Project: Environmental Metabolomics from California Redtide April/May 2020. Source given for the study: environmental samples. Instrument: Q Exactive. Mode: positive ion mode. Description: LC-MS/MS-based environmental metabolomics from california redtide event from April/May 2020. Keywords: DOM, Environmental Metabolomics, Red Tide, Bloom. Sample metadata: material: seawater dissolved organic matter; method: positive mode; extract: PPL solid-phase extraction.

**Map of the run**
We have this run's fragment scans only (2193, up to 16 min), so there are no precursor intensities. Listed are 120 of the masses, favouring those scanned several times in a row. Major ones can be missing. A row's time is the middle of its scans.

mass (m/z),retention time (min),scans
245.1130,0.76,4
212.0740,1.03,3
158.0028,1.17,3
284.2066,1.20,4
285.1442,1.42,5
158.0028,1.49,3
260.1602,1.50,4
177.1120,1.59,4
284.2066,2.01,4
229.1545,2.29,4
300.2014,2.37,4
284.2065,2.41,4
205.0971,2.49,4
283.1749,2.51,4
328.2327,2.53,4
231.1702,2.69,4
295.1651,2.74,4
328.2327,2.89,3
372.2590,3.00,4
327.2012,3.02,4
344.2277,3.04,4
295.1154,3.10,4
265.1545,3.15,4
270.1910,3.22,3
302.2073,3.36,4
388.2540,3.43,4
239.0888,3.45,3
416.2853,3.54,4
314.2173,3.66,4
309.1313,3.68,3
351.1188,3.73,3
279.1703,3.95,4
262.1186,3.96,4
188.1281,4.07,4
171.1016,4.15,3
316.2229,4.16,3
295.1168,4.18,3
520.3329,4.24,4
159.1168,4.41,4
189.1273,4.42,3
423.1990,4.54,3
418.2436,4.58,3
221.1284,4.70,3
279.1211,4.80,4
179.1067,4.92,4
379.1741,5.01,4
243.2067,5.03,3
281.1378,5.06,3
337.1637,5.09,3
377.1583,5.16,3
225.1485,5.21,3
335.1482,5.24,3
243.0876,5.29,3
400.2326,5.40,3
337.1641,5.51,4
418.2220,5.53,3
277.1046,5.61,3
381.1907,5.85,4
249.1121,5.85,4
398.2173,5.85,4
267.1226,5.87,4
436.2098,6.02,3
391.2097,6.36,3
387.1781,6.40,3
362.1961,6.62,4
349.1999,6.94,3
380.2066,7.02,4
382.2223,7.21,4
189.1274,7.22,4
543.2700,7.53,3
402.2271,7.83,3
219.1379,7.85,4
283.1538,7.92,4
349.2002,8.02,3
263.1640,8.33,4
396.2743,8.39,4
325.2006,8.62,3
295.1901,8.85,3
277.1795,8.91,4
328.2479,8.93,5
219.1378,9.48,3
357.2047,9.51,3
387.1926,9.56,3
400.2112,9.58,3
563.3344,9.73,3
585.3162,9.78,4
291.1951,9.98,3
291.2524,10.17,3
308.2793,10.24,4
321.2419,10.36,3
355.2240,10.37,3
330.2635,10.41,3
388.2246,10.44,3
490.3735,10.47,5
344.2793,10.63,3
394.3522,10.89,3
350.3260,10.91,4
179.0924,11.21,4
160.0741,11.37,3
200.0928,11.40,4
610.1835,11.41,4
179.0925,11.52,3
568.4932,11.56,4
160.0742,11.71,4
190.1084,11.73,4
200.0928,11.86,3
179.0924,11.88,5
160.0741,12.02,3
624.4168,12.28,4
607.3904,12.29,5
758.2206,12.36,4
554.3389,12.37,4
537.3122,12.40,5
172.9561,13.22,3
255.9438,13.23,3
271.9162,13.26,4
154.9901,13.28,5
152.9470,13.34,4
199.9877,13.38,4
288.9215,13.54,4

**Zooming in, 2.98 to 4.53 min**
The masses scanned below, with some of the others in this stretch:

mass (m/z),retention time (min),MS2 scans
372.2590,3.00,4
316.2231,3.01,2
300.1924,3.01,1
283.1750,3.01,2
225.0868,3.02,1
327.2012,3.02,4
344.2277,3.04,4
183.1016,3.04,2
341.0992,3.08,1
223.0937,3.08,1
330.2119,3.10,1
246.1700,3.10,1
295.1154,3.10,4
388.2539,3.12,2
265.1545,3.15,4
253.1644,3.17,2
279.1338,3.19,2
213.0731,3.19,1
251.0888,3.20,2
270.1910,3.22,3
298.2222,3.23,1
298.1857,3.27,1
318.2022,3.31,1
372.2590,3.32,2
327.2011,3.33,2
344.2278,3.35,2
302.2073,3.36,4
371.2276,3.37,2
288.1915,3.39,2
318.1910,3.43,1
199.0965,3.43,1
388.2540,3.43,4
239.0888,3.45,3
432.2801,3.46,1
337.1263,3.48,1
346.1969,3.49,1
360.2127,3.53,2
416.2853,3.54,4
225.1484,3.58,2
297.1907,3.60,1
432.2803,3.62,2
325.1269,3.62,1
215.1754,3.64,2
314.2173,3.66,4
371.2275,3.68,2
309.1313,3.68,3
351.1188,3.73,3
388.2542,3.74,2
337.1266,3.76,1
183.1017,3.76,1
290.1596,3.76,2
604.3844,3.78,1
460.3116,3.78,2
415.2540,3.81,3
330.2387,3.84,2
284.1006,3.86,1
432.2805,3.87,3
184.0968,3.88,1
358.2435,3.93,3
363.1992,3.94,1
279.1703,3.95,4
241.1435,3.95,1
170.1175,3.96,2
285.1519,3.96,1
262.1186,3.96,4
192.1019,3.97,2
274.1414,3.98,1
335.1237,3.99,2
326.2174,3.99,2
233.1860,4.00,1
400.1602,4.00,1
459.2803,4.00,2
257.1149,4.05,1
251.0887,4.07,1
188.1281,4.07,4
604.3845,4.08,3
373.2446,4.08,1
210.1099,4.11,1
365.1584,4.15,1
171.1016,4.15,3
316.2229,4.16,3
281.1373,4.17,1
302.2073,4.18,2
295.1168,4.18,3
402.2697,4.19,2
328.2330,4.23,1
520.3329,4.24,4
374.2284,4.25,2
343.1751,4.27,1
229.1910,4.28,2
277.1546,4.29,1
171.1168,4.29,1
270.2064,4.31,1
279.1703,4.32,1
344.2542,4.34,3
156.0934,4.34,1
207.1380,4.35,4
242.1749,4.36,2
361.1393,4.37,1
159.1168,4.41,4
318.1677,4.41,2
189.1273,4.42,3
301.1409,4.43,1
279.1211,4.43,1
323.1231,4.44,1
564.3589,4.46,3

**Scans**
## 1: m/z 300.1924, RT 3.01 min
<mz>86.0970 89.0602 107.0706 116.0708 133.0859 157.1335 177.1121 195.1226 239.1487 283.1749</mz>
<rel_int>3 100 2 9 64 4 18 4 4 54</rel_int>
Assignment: Ion C14H26N3O4+, likely [M+H]+ of C14H25N3O4; structure open.
Assigned peaks: 116.0708 C5H10NO2+

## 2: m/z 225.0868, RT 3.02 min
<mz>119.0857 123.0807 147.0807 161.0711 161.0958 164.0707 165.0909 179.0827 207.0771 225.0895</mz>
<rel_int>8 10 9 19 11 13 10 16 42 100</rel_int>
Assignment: Losses from the precursor: H2O to 207.0771, CH2O2 to 179.0827, CH2O2 + H2O to 161.0711. Small ions: 123.0807 C8H11O+, 119.0857 C9H11+.

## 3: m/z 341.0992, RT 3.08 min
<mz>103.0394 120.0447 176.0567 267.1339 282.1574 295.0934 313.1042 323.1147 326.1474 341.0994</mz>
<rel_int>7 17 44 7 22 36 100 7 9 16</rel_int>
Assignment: Tentatively Nc1nc2ncc(CN(C=O)c3ccc(C(=O)O)cc3)nc2c(=O)[nH]1 (C15H12N6O4, [M+H]+).
Ranked candidates for C15H12N6O4 [M+H]+: 0.52 Nc1nc2ncc(CN(C=O)c3ccc(C(=O)O)cc3)nc2c(=O)[nH]1 | 0.05 Nc1nc2ncc(CNc3ccc(C(=O)C(=O)O)cc3)nc2c(=O)[nH]1 | 0.43 something else
Assigned peaks: 103.0394 C4H7O3+ | 120.0447 C7H6NO+ | 176.0567 C7H6N5O+ | 295.0934 C14H11N6O2+ | 313.1042 C14H13N6O3+ | 341.0994 C15H13N6O4+ precursor

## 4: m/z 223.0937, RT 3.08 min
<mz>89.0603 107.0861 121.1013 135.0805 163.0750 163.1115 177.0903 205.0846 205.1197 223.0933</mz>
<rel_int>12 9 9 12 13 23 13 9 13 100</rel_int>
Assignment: Ion formula probably C10H16NaO4+.
Assigned peaks: 89.0603 C4H9O2+ | 107.0861 C8H11+ | 163.0750 C10H11O2+ | 205.0846 C10H14NaO3+ | 223.0933 C10H16NaO4+ precursor

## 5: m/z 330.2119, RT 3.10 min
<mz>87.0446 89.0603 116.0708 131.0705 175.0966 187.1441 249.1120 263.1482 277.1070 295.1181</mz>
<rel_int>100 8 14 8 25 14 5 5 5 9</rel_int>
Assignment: Ion formula probably C13H32NO8+. This ion alone may not settle the call.
Assigned peaks: 87.0446 C4H7O2+ | 89.0603 C4H9O2+ | 116.0708 C5H10NO2+ | 131.0705 C6H11O3+ | 175.0966 C8H15O4+

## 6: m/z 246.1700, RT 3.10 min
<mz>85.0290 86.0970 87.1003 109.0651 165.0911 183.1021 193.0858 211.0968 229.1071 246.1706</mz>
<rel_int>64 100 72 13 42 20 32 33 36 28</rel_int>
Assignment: Ion formula probably C12H24NO4+.
Assigned peaks: 85.0290 C4H5O2+ | 86.0970 C5H12N+ | 109.0651 C7H9O+ | 165.0911 C10H13O2+ | 183.1021 C10H15O3+ | 246.1706 C12H24NO4+ precursor

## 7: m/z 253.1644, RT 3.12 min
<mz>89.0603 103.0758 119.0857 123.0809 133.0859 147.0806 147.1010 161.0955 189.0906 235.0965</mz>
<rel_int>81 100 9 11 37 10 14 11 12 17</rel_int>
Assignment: Ion C11H25O6+, likely [M+H]+ of C11H24O6; structure open. Class: Organooxygen compounds. A better scan would help confirm this.
Assigned peaks: 89.0603 C4H9O2+ | 103.0758 C5H11O2+ | 119.0857 C9H11+ | 123.0809 C8H11O+ | 147.1010 C7H15O3+

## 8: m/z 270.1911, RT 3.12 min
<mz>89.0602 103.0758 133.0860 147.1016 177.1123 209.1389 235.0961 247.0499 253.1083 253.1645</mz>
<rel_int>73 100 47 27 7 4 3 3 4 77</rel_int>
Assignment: Comes out with scan 7, and the two masses fit one molecule, C11H24O6, as [M+H]+ there and [M+NH4]+ here. 2,5,8,11,14-Pentaoxahexadecan-16-ol, COCCOCCOCCOCCOCCO; C11H24O6, [M+NH4]+. No standard was run. Class: Organooxygen compounds.
Ranked candidates for C11H24O6 [M+NH4]+: 0.95 2,5,8,11,14-Pentaoxahexadecan-16-ol, COCCOCCOCCOCCOCCO | 0.05 something else
Assigned peaks: 89.0602 C4H9O2+ | 103.0758 C5H11O2+ (*CCOCCOC) | 147.1016 C7H15O3+ (*CCOCCOCCOC) | 177.1123 C8H17O4+ | 209.1389 C9H21O5+ | 253.1645 C11H25O6+

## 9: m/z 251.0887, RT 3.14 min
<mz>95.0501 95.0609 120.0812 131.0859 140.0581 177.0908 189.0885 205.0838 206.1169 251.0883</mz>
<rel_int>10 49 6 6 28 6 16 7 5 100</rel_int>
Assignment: Losses from the precursor: CH2O2 to 205.0838.

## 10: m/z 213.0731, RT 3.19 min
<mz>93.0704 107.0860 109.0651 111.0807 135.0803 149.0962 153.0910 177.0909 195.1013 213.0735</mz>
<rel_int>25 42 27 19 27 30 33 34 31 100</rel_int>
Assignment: Small ions: 111.0807 C7H11O+.

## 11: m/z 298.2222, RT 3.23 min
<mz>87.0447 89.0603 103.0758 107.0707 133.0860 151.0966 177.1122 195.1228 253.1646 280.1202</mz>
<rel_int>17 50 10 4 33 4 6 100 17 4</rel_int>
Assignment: Ion formula probably C13H32NO6+.
Assigned peaks: 87.0447 C4H7O2+ | 89.0603 C4H9O2+ | 103.0758 C5H11O2+ | 151.0966 C6H15O4+ | 195.1228 C8H19O5+ | 253.1646 C11H25O6+

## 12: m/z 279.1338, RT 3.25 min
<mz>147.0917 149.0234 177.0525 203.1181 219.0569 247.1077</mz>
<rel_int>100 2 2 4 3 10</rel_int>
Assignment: Tentatively alpha-ribazole, Cc1cc2ncn(C3OC(CO)C(O)C3O)c2cc1C (C14H18N2O4, [M+H]+). Class: Nucleoside and nucleotide analogues.
Ranked candidates for C14H18N2O4 [M+H]+: 0.69 alpha-ribazole, Cc1cc2ncn(C3OC(CO)C(O)C3O)c2cc1C | 0.31 something else
Assigned peaks: 147.0917 C9H11N2+ | 247.1077 C13H15N2O3+

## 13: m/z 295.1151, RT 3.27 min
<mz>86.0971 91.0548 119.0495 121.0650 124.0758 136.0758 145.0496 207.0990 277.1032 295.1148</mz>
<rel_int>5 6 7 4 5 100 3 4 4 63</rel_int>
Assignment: Ion formula probably C11H15N6O4+. A better scan would help confirm this.
Assigned peaks: 86.0971 C5H12N+ | 91.0548 C7H7+ | 124.0758 C7H10NO+ | 136.0758 C8H10NO+ | 207.0990 C8H11N6O+ | 295.1148 C11H15N6O4+ precursor

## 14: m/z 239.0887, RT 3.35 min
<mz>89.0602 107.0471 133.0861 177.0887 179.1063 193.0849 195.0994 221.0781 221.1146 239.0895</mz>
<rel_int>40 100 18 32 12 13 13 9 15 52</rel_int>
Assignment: Ion C10H16NaO5+, likely [M+Na]+ of C10H16O5; structure open.
Assigned peaks: 89.0602 C4H9O2+ | 107.0471 C5H8NaO+ | 177.0887 C9H14NaO2+ | 195.0994 C9H16NaO3+ | 221.0781 C10H14NaO4+ | 239.0895 C10H16NaO5+ precursor

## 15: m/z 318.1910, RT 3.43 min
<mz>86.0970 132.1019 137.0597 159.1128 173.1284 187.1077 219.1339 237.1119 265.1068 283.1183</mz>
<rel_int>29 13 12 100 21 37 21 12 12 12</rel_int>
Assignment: Ion formula probably C16H24N5O2+. This spectrum alone may not be enough to confirm it.
Assigned peaks: 86.0970 C5H12N+ | 132.1019 C6H14NO2+ | 137.0597 C8H9O2+ | 159.1128 C7H15N2O2+ | 173.1284 C8H17N2O2+

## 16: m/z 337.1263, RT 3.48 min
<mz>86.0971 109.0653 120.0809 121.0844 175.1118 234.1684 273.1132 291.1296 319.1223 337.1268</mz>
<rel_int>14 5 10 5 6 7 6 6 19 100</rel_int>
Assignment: Small ions: 120.0809 C8H10N+, 109.0653 C7H9O+, 86.0971 C5H12N+.

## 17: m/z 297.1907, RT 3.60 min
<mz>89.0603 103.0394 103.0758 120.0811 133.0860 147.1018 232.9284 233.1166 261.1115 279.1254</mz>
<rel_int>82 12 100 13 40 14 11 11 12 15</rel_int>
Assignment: Formula candidates: C13H29O7+, score 0.66. The first would be C13H28O7 as [M+H]+. If C13H29O7+: assigned ions: 147.1018 C7H15O3+, 103.0758 C5H11O2+, 103.0394 C4H7O3+, 89.0603 C4H9O2+.

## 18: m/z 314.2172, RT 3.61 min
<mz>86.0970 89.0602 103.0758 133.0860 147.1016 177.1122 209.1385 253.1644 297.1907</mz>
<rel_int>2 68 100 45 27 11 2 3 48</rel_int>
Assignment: [M+NH4]+ of C13H28O7, probably hexaethylene glycol monomethyl ether, COCCOCCOCCOCCOCCOCCO. Class: Organooxygen compounds.
Ranked candidates for C13H28O7 [M+NH4]+: 0.80 hexaethylene glycol monomethyl ether, COCCOCCOCCOCCOCCOCCO | 0.20 something else
Assigned peaks: 89.0602 C4H9O2+ | 103.0758 C5H11O2+ (*CCOCCOC) | 147.1016 C7H15O3+ (*CCOCCOCCOC) | 297.1907 C13H29O7+

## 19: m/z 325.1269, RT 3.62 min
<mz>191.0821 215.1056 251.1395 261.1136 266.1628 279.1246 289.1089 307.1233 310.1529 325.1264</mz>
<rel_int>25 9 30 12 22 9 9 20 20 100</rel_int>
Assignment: Unassigned.

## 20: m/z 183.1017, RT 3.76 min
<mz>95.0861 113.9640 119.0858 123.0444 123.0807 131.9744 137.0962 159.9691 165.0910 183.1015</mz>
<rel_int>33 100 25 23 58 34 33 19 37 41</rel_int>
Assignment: Ion C10H15O3+, likely [M+H]+ of C10H14O3; structure open.
Assigned peaks: 95.0861 C7H11+ | 119.0858 C9H11+ | 123.0444 C7H7O2+ | 123.0807 C8H11O+ | 137.0962 C9H13O+ | 165.0910 C10H13O2+ | 183.1015 C10H15O3+ precursor

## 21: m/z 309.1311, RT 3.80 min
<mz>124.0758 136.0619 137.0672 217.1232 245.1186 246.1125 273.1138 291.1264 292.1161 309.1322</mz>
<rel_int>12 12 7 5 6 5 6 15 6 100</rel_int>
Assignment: Ion formula probably C14H22NaO6+. This ion alone may not settle the call.
Assigned peaks: 217.1232 C14H17O2+ | 309.1322 C14H22NaO6+ precursor

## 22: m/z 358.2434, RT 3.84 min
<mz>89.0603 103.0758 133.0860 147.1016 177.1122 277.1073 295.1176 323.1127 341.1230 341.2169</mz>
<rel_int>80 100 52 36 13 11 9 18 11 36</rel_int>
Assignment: [M+NH4]+ of C15H32O8; a weak lead is COCCOCCOCCOCCOCCOCCOCCO or something close to it. Class: Organooxygen compounds.
Ranked candidates for C15H32O8 [M+NH4]+: 0.40 COCCOCCOCCOCCOCCOCCOCCO | 0.60 something else
Assigned peaks: 89.0603 C4H9O2+ | 103.0758 C5H11O2+ | 147.1016 C7H15O3+ | 177.1122 C8H17O4+ | 341.2169 C15H33O8+

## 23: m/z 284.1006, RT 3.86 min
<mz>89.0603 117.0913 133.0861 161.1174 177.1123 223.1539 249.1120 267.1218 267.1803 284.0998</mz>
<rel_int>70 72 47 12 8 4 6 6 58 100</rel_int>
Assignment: Ion formula C13H15N3NaO3+; adduct and structure open. This ion alone may not settle the call.

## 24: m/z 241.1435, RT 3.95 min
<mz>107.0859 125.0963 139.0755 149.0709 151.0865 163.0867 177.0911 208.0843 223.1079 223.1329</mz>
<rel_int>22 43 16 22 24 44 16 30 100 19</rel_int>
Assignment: Ion C13H21O4+, likely [M+H]+ of C13H20O4; structure open. Some main peaks are unassigned, so the spectrum may be mixed.

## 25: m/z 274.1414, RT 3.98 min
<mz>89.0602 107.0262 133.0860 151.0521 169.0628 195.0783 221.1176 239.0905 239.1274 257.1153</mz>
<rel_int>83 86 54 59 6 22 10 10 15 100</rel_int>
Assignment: [M+NH4]+ of C10H21ClO5, probably 2-[2-[2-[2-(2-chloroethoxy)ethoxy]ethoxy]ethoxy]ethanol, OCCOCCOCCOCCOCCCl. Class: Organooxygen compounds.
Ranked candidates for C10H21ClO5 [M+NH4]+: 0.71 2-[2-[2-[2-(2-chloroethoxy)ethoxy]ethoxy]ethoxy]ethanol, OCCOCCOCCOCCOCCCl | 0.29 something else
Assigned peaks: 89.0602 C4H9O2+ (*CCOCCO) | 107.0262 C4H8ClO+ (*CCOCCCl) | 169.0628 C6H14ClO3+ (*OCCOCCOCCCl) | 195.0783 C8H16ClO3+ (*CCOCCOCCOCCCl) | 257.1153 C10H22ClO5+

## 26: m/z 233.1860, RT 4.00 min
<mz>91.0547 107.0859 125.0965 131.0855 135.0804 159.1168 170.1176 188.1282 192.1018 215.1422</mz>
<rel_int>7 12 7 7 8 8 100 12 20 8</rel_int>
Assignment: Ion C11H25N2O3+, likely [M+NH4]+ of C11H21NO3; structure open.
Ranked candidates for C11H21NO3 [M+NH4]+: 0.11 ethyl 9-amino-9-oxononanoate, CCOC(=O)CCCCCCCC(N)=O | 0.89 something else
Assigned peaks: 91.0547 C7H7+ | 107.0859 C8H11+ | 125.0965 C8H13O+ | 170.1176 C9H16NO2+ | 188.1282 C9H18NO3+

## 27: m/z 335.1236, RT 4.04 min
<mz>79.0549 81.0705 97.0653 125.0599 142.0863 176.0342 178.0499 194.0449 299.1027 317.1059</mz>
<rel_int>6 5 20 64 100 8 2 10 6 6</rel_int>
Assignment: Ion formula probably C16H19N2O6+.
Assigned peaks: 79.0549 C6H7+ | 81.0705 C6H9+ | 97.0653 C6H9O+ | 125.0599 C7H9O2+ | 142.0863 C7H12NO2+ | 176.0342 C9H6NO3+ | 194.0449 C9H8NO4+ | 299.1027 C16H15N2O4+

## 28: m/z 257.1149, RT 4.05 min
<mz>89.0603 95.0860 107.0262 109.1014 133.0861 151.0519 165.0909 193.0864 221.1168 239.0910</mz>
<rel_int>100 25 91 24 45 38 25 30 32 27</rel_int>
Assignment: Comes out with scan 25, and together they fit one molecule, C10H21ClO5, as [M+NH4]+ there and [M+H]+ here. Tentatively 2-[2-[2-[2-(2-chloroethoxy)ethoxy]ethoxy]ethoxy]ethanol, OCCOCCOCCOCCOCCCl (C10H21ClO5, [M+H]+). Class: Organooxygen compounds.
Ranked candidates for C10H21ClO5 [M+H]+: 0.53 2-[2-[2-[2-(2-chloroethoxy)ethoxy]ethoxy]ethoxy]ethanol, OCCOCCOCCOCCOCCCl | 0.47 something else
Assigned peaks: 89.0603 C4H9O2+ | 95.0860 C7H11+ | 107.0262 C4H8ClO+ | 109.1014 C8H13+ | 151.0519 C6H12ClO2+

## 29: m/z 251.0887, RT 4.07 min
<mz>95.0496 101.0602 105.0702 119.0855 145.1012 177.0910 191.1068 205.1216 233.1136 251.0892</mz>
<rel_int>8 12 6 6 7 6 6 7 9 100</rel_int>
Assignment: Small ions: 119.0855 C9H11+, 105.0702 C8H9+, 101.0602 C5H9O2+, 95.0496 C6H7O+.

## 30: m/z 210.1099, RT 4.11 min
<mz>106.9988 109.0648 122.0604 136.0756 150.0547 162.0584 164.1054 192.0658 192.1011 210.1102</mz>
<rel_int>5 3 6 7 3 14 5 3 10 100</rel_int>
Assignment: Ion formula probably C9H17NNaO3+. This ion alone may not settle the call.

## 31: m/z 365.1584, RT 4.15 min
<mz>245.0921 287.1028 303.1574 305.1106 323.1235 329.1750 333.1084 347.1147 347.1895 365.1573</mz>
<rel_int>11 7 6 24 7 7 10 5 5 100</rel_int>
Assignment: Unknown.

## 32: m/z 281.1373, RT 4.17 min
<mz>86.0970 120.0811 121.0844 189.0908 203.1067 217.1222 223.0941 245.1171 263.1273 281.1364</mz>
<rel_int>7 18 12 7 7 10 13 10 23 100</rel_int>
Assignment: Losses from the precursor: H2O to 263.1273, 2 H2O to 245.1171, CH2O2 + H2O to 217.1222. Small ions: 120.0811 C8H10N+, 86.0970 C5H12N+.

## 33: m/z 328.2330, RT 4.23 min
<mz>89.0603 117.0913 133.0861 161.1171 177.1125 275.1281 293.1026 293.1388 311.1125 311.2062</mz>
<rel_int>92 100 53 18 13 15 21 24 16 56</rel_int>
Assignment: Losses from the precursor: NH3 to 311.2062. Small ions: 117.0913 C6H13O2+, 89.0603 C4H9O2+.

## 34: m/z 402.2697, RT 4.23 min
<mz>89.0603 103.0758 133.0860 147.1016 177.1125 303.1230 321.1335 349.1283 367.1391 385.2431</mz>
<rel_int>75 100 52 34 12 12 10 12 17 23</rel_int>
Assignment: [M+NH4]+ of C17H36O9; a weak lead is COCCOCCOCCOCCOCCOCCOCCOCCO or something close to it.
Ranked candidates for C17H36O9 [M+NH4]+: 0.35 COCCOCCOCCOCCOCCOCCOCCOCCO | 0.65 something else
Assigned peaks: 89.0603 C4H9O2+ | 103.0758 C5H11O2+ | 147.1016 C7H15O3+ | 177.1125 C8H17O4+ | 385.2431 C17H37O9+

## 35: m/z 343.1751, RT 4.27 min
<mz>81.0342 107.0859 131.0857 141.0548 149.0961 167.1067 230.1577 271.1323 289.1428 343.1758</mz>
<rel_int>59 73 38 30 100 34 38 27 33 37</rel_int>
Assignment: Formula candidates: C18H23N4O3+, score 0.39. Small ions: 149.0961 C10H13O+, 141.0548 C7H9O3+, 131.0857 C10H11+, 107.0859 C8H11+, 81.0342 C5H5O+.

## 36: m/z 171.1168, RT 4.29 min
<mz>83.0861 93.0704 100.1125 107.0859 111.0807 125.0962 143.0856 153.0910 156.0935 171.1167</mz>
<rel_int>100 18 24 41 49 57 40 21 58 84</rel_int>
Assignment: Ion formula probably C13H15+.
Assigned peaks: 83.0861 C6H11+ | 93.0704 C7H9+ | 107.0859 C8H11+ | 143.0856 C11H11+ | 156.0935 C12H12+• | 171.1167 C13H15+ precursor

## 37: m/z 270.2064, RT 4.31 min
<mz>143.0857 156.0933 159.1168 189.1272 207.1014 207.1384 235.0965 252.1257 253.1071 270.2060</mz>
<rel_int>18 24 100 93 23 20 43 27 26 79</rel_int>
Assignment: Ion formula probably C15H28NO3+.
Assigned peaks: 143.0857 C11H11+ | 156.0933 C12H12+• | 159.1168 C12H15+ | 189.1272 C13H17O+ | 207.1384 C13H19O2+ | 270.2060 C15H28NO3+ precursor

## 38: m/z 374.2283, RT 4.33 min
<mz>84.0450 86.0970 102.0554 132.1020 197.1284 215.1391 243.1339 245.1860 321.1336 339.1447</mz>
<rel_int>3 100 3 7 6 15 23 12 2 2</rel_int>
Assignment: [M+H]+ of C17H31N3O6; a weak lead is CC(C)CC(NC(=O)C(CC(C)C)NC(=O)CCC(N)C(=O)O)C(=O)O or something close to it. Class: Carboxylic acids and derivatives.
Ranked candidates for C17H31N3O6 [M+H]+: 0.41 CC(C)CC(NC(=O)C(CC(C)C)NC(=O)CCC(N)C(=O)O)C(=O)O | 0.04 CCCCC(NC(=O)C(CC(C)C)NC(=O)CCC(N)C(=O)O)C(=O)O | 0.55 something else
Assigned peaks: 86.0970 C5H12N+ | 132.1020 C6H14NO2+ | 197.1284 C10H17N2O2+ | 215.1391 C10H19N2O3+ | 243.1339 C11H19N2O4+ | 245.1860 C12H25N2O3+

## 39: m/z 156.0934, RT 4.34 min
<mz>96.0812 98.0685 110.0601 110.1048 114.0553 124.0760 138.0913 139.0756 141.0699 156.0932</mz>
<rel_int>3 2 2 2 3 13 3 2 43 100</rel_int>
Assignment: Small ions: 141.0699 C11H9+.

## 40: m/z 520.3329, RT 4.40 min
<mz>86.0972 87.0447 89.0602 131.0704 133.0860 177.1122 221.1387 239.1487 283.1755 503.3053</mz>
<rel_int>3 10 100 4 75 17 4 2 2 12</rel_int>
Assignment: C22H46O12, seen as [M+NH4]+. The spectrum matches undecaethylene glycol, OCCOCCOCCOCCOCCOCCOCCOCCOCCOCCOCCO (MSI level 2). Class: Organic oxygen compounds > Organooxygen compounds.
Assigned peaks: 87.0447 C4H7O2+ | 89.0602 C4H9O2+ (*CCOCCO) | 131.0704 C6H11O3+ | 177.1122 C8H17O4+ (*CCOCCOCCOCCO) | 221.1387 C10H21O5+ (*CCOCCOCCOCCOCCO) | 503.3053 C22H47O12+

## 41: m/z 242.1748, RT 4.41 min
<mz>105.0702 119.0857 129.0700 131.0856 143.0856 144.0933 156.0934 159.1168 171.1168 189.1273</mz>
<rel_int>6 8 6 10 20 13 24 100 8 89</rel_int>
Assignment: Ion C13H24NO3+, likely [M+NH4]+ of C13H20O3; structure open.
Ranked candidates for C13H20O3 [M+NH4]+: 0.23 2-[3,5-bis(2-hydroxyethyl)-4-methylphenyl]ethanol, Cc1c(CCO)cc(CCO)cc1CCO | 0.77 something else
Assigned peaks: 105.0702 C8H9+ | 119.0857 C9H11+ | 129.0700 C10H9+ | 131.0856 C10H11+ | 143.0856 C11H11+ | 144.0933 C11H12+• | 156.0934 C12H12+• | 159.1168 C12H15+ | 171.1168 C13H15+ | 189.1273 C13H17O+

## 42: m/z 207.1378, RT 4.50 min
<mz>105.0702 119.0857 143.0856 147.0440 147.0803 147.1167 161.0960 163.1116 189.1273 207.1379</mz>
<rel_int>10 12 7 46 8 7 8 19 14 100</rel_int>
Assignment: Ion formula C13H19O2+; adduct and structure open.
Assigned peaks: 105.0702 C8H9+ | 119.0857 C9H11+ | 143.0856 C11H11+ | 147.0803 C10H11O+ | 147.1167 C11H15+ | 161.0960 C11H13O+ | 163.1116 C11H15O+ | 189.1273 C13H17O+ | 207.1379 C13H19O2+ precursor

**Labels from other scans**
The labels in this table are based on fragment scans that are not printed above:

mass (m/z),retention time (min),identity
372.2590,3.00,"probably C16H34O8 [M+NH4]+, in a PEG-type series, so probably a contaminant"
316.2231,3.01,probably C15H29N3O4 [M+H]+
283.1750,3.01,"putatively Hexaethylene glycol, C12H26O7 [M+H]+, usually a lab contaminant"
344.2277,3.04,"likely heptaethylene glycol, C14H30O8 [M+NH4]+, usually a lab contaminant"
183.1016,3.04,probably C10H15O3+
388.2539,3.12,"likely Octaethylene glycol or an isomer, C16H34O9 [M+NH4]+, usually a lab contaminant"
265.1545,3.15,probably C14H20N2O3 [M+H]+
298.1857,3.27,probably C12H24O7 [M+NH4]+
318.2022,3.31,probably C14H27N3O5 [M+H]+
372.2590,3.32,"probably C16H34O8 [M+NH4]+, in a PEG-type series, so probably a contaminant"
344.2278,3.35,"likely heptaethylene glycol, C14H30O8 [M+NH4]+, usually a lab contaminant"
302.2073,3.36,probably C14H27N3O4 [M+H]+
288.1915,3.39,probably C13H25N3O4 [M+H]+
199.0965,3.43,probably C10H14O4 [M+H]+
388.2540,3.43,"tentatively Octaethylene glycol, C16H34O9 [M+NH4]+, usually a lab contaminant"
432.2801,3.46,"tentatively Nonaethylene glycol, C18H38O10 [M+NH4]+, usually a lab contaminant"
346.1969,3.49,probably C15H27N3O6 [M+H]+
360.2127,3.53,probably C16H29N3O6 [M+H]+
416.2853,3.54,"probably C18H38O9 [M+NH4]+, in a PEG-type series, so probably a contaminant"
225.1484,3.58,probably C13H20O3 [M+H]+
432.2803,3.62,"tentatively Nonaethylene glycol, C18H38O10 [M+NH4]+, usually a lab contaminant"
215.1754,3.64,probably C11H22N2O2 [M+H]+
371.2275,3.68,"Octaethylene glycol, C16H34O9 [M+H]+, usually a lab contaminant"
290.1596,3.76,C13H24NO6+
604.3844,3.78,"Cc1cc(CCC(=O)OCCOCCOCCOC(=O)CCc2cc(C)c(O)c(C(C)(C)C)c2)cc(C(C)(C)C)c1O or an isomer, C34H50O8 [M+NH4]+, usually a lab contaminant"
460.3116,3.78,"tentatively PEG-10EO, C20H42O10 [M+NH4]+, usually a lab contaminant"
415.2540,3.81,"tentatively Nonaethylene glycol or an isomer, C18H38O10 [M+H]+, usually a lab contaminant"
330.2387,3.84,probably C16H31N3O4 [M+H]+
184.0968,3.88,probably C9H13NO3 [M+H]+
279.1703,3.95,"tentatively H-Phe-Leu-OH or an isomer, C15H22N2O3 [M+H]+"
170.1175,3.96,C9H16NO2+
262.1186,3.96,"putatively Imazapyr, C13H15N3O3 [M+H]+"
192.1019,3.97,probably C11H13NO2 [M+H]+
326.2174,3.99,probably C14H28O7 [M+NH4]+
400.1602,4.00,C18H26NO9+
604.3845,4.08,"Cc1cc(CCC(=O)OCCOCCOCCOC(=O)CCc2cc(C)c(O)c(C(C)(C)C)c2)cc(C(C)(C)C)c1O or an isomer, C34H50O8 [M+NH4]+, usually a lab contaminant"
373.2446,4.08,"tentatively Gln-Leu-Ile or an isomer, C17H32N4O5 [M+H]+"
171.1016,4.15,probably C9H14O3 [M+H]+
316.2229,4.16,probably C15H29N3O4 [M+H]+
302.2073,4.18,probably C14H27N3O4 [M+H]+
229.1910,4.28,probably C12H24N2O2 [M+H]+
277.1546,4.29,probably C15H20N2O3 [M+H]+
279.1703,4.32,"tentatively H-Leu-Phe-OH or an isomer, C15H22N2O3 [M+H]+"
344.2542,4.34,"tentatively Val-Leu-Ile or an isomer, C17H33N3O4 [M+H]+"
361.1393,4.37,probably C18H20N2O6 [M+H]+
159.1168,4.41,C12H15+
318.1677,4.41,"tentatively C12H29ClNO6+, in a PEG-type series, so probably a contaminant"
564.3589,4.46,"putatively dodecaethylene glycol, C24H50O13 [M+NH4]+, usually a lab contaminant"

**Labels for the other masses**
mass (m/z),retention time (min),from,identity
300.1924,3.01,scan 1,probably C14H25N3O4 [M+H]+
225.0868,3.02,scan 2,unassigned
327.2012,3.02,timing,"probably [M+H]+ of the molecule that gives 344.2277 (likely heptaethylene glycol), usually a lab contaminant"
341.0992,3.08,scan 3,"tentatively Nc1nc2ncc(CN(C=O)c3ccc(C(=O)O)cc3)nc2c(=O)[nH]1, C15H12N6O4 [M+H]+"
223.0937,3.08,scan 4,tentatively C10H16NaO4+
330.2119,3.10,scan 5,tentatively C13H32NO8+
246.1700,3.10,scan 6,tentatively C12H24NO4+
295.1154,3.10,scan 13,tentatively C11H15N6O4+
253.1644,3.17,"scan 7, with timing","probably [M+H]+ of the molecule that gives 270.1910 (2,5,8,11,14-Pentaoxahexadecan-16-ol), usually a lab contaminant"
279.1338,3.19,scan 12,"tentatively alpha-ribazole, C14H18N2O4 [M+H]+"
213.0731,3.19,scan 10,unassigned
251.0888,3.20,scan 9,unassigned
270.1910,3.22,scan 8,"2,5,8,11,14-Pentaoxahexadecan-16-ol, C11H24O6 [M+NH4]+, usually a lab contaminant"
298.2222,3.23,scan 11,tentatively C13H32NO6+
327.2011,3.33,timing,"probably [M+H]+ of the molecule that gives 344.2278 (likely heptaethylene glycol), usually a lab contaminant"
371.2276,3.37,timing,"probably [M+H]+ of the molecule that gives 388.2540 (tentatively Octaethylene glycol), usually a lab contaminant"
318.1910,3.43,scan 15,tentatively C16H24N5O2+
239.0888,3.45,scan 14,probably C10H16O5 [M+Na]+
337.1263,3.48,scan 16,unassigned
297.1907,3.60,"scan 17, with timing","probably [M+H]+ of the molecule that gives 314.2173 (likely hexaethylene glycol monomethyl ether), usually a lab contaminant"
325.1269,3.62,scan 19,unassigned
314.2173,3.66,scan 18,"likely hexaethylene glycol monomethyl ether, C13H28O7 [M+NH4]+, usually a lab contaminant"
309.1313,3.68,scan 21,tentatively C14H22NaO6+
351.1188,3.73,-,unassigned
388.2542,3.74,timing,"probably [M+NH4]+ of the molecule that gives 371.2275 (Octaethylene glycol), usually a lab contaminant"
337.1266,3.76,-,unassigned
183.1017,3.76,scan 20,probably C10H14O3 [M+H]+
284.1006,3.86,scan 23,probably C13H15N3NaO3+
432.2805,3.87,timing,"probably [M+NH4]+ of the molecule that gives 415.2540 (tentatively Nonaethylene glycol or an isomer), usually a lab contaminant"
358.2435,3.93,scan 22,"tentatively COCCOCCOCCOCCOCCOCCOCCO or an isomer, C15H32O8 [M+NH4]+, usually a lab contaminant"
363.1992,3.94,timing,"probably [M+Na]+ of the molecule that gives 358.2435 (tentatively COCCOCCOCCOCCOCCOCCOCCO or an isomer), usually a lab contaminant"
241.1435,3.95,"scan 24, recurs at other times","probably C13H20O4 [M+H]+ (the spectrum may be mixed) (perhaps background, or a peak's tail)"
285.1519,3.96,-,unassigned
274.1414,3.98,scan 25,"likely 2-[2-[2-[2-(2-chloroethoxy)ethoxy]ethoxy]ethoxy]ethanol, C10H21ClO5 [M+NH4]+, usually a lab contaminant"
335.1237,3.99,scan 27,tentatively C16H19N2O6+
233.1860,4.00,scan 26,probably C11H21NO3 [M+NH4]+
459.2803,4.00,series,"probably an ethoxylated polymer, in a series with steps of C2H4O"
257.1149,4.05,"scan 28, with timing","probably [M+H]+ of the molecule that gives 274.1414 (C10H21ClO5), usually a lab contaminant"
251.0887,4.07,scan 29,unassigned
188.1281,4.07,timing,probably [M+NH4]+ of the molecule that gives 171.1016 (C9H14O3)
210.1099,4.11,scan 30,tentatively C9H17NNaO3+
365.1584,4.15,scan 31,unassigned
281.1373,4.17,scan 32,unassigned
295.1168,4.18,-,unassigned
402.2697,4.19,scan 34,"tentatively COCCOCCOCCOCCOCCOCCOCCOCCO or an isomer, C17H36O9 [M+NH4]+, usually a lab contaminant"
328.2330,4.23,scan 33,unassigned
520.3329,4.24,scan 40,"putatively undecaethylene glycol, C22H46O12 [M+NH4]+, usually a lab contaminant"
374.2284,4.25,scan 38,"tentatively CC(C)CC(NC(=O)C(CC(C)C)NC(=O)CCC(N)C(=O)O)C(=O)O or an isomer, C17H31N3O6 [M+H]+"
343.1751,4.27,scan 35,unassigned
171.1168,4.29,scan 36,tentatively C13H15+
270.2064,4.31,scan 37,tentatively C15H28NO3+
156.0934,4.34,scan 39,unassigned
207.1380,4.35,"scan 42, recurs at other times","C13H19O2+ (perhaps background, or a peak's tail)"
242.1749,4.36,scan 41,probably C13H20O3 [M+NH4]+
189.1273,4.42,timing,probably [M+H-2H2O]+ of the molecule that gives 242.1749 (C13H20O3)
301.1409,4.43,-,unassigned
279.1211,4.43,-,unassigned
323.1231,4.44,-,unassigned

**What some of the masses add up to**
- At 3.04 min, 2 masses probably come from one molecule, likely heptaethylene glycol (C14H30O8), usually a lab contaminant: 344.2277 [M+NH4]+ and 327.2012 [M+H]+.
- At 3.22 min, 2 masses probably come from one molecule, 2,5,8,11,14-Pentaoxahexadecan-16-ol (C11H24O6), usually a lab contaminant: 270.1910 [M+NH4]+ and 253.1644 [M+H]+.
- At 3.35 min, 2 masses probably come from one molecule, likely heptaethylene glycol (C14H30O8), usually a lab contaminant: 344.2278 [M+NH4]+ and 327.2011 [M+H]+.
- At 3.43 min, 2 masses probably come from one molecule, tentatively Octaethylene glycol (C16H34O9), usually a lab contaminant: 388.2540 [M+NH4]+ and 371.2276 [M+H]+.
- At 3.66 min, 2 masses probably come from one molecule, likely hexaethylene glycol monomethyl ether (C13H28O7), usually a lab contaminant: 314.2173 [M+NH4]+ and 297.1907 [M+H]+.
- At 3.68 min, 2 masses probably come from one molecule, Octaethylene glycol (C16H34O9), usually a lab contaminant: 371.2275 [M+H]+ and 388.2542 [M+NH4]+.
- At 3.81 min, 2 masses probably come from one molecule, tentatively Nonaethylene glycol or an isomer (C18H38O10), usually a lab contaminant: 415.2540 [M+H]+ and 432.2805 [M+NH4]+.
- At 3.93 min, 2 masses probably come from one molecule, tentatively COCCOCCOCCOCCOCCOCCOCCO or an isomer (C15H32O8), usually a lab contaminant: 358.2435 [M+NH4]+ and 363.1992 [M+Na]+.
- At 3.98 min, 2 masses probably come from one molecule, likely 2-[2-[2-[2-(2-chloroethoxy)ethoxy]ethoxy]ethoxy]ethanol (C10H21ClO5), usually a lab contaminant: 274.1414 [M+NH4]+ and 257.1149 [M+H]+.
- At 4.15 min, 2 masses probably come from one molecule, C9H14O3: 171.1016 [M+H]+ and 188.1281 [M+NH4]+.
- At 4.36 min, 2 masses probably come from one molecule, C13H20O3: 242.1749 [M+NH4]+ and 189.1273 [M+H-2H2O]+.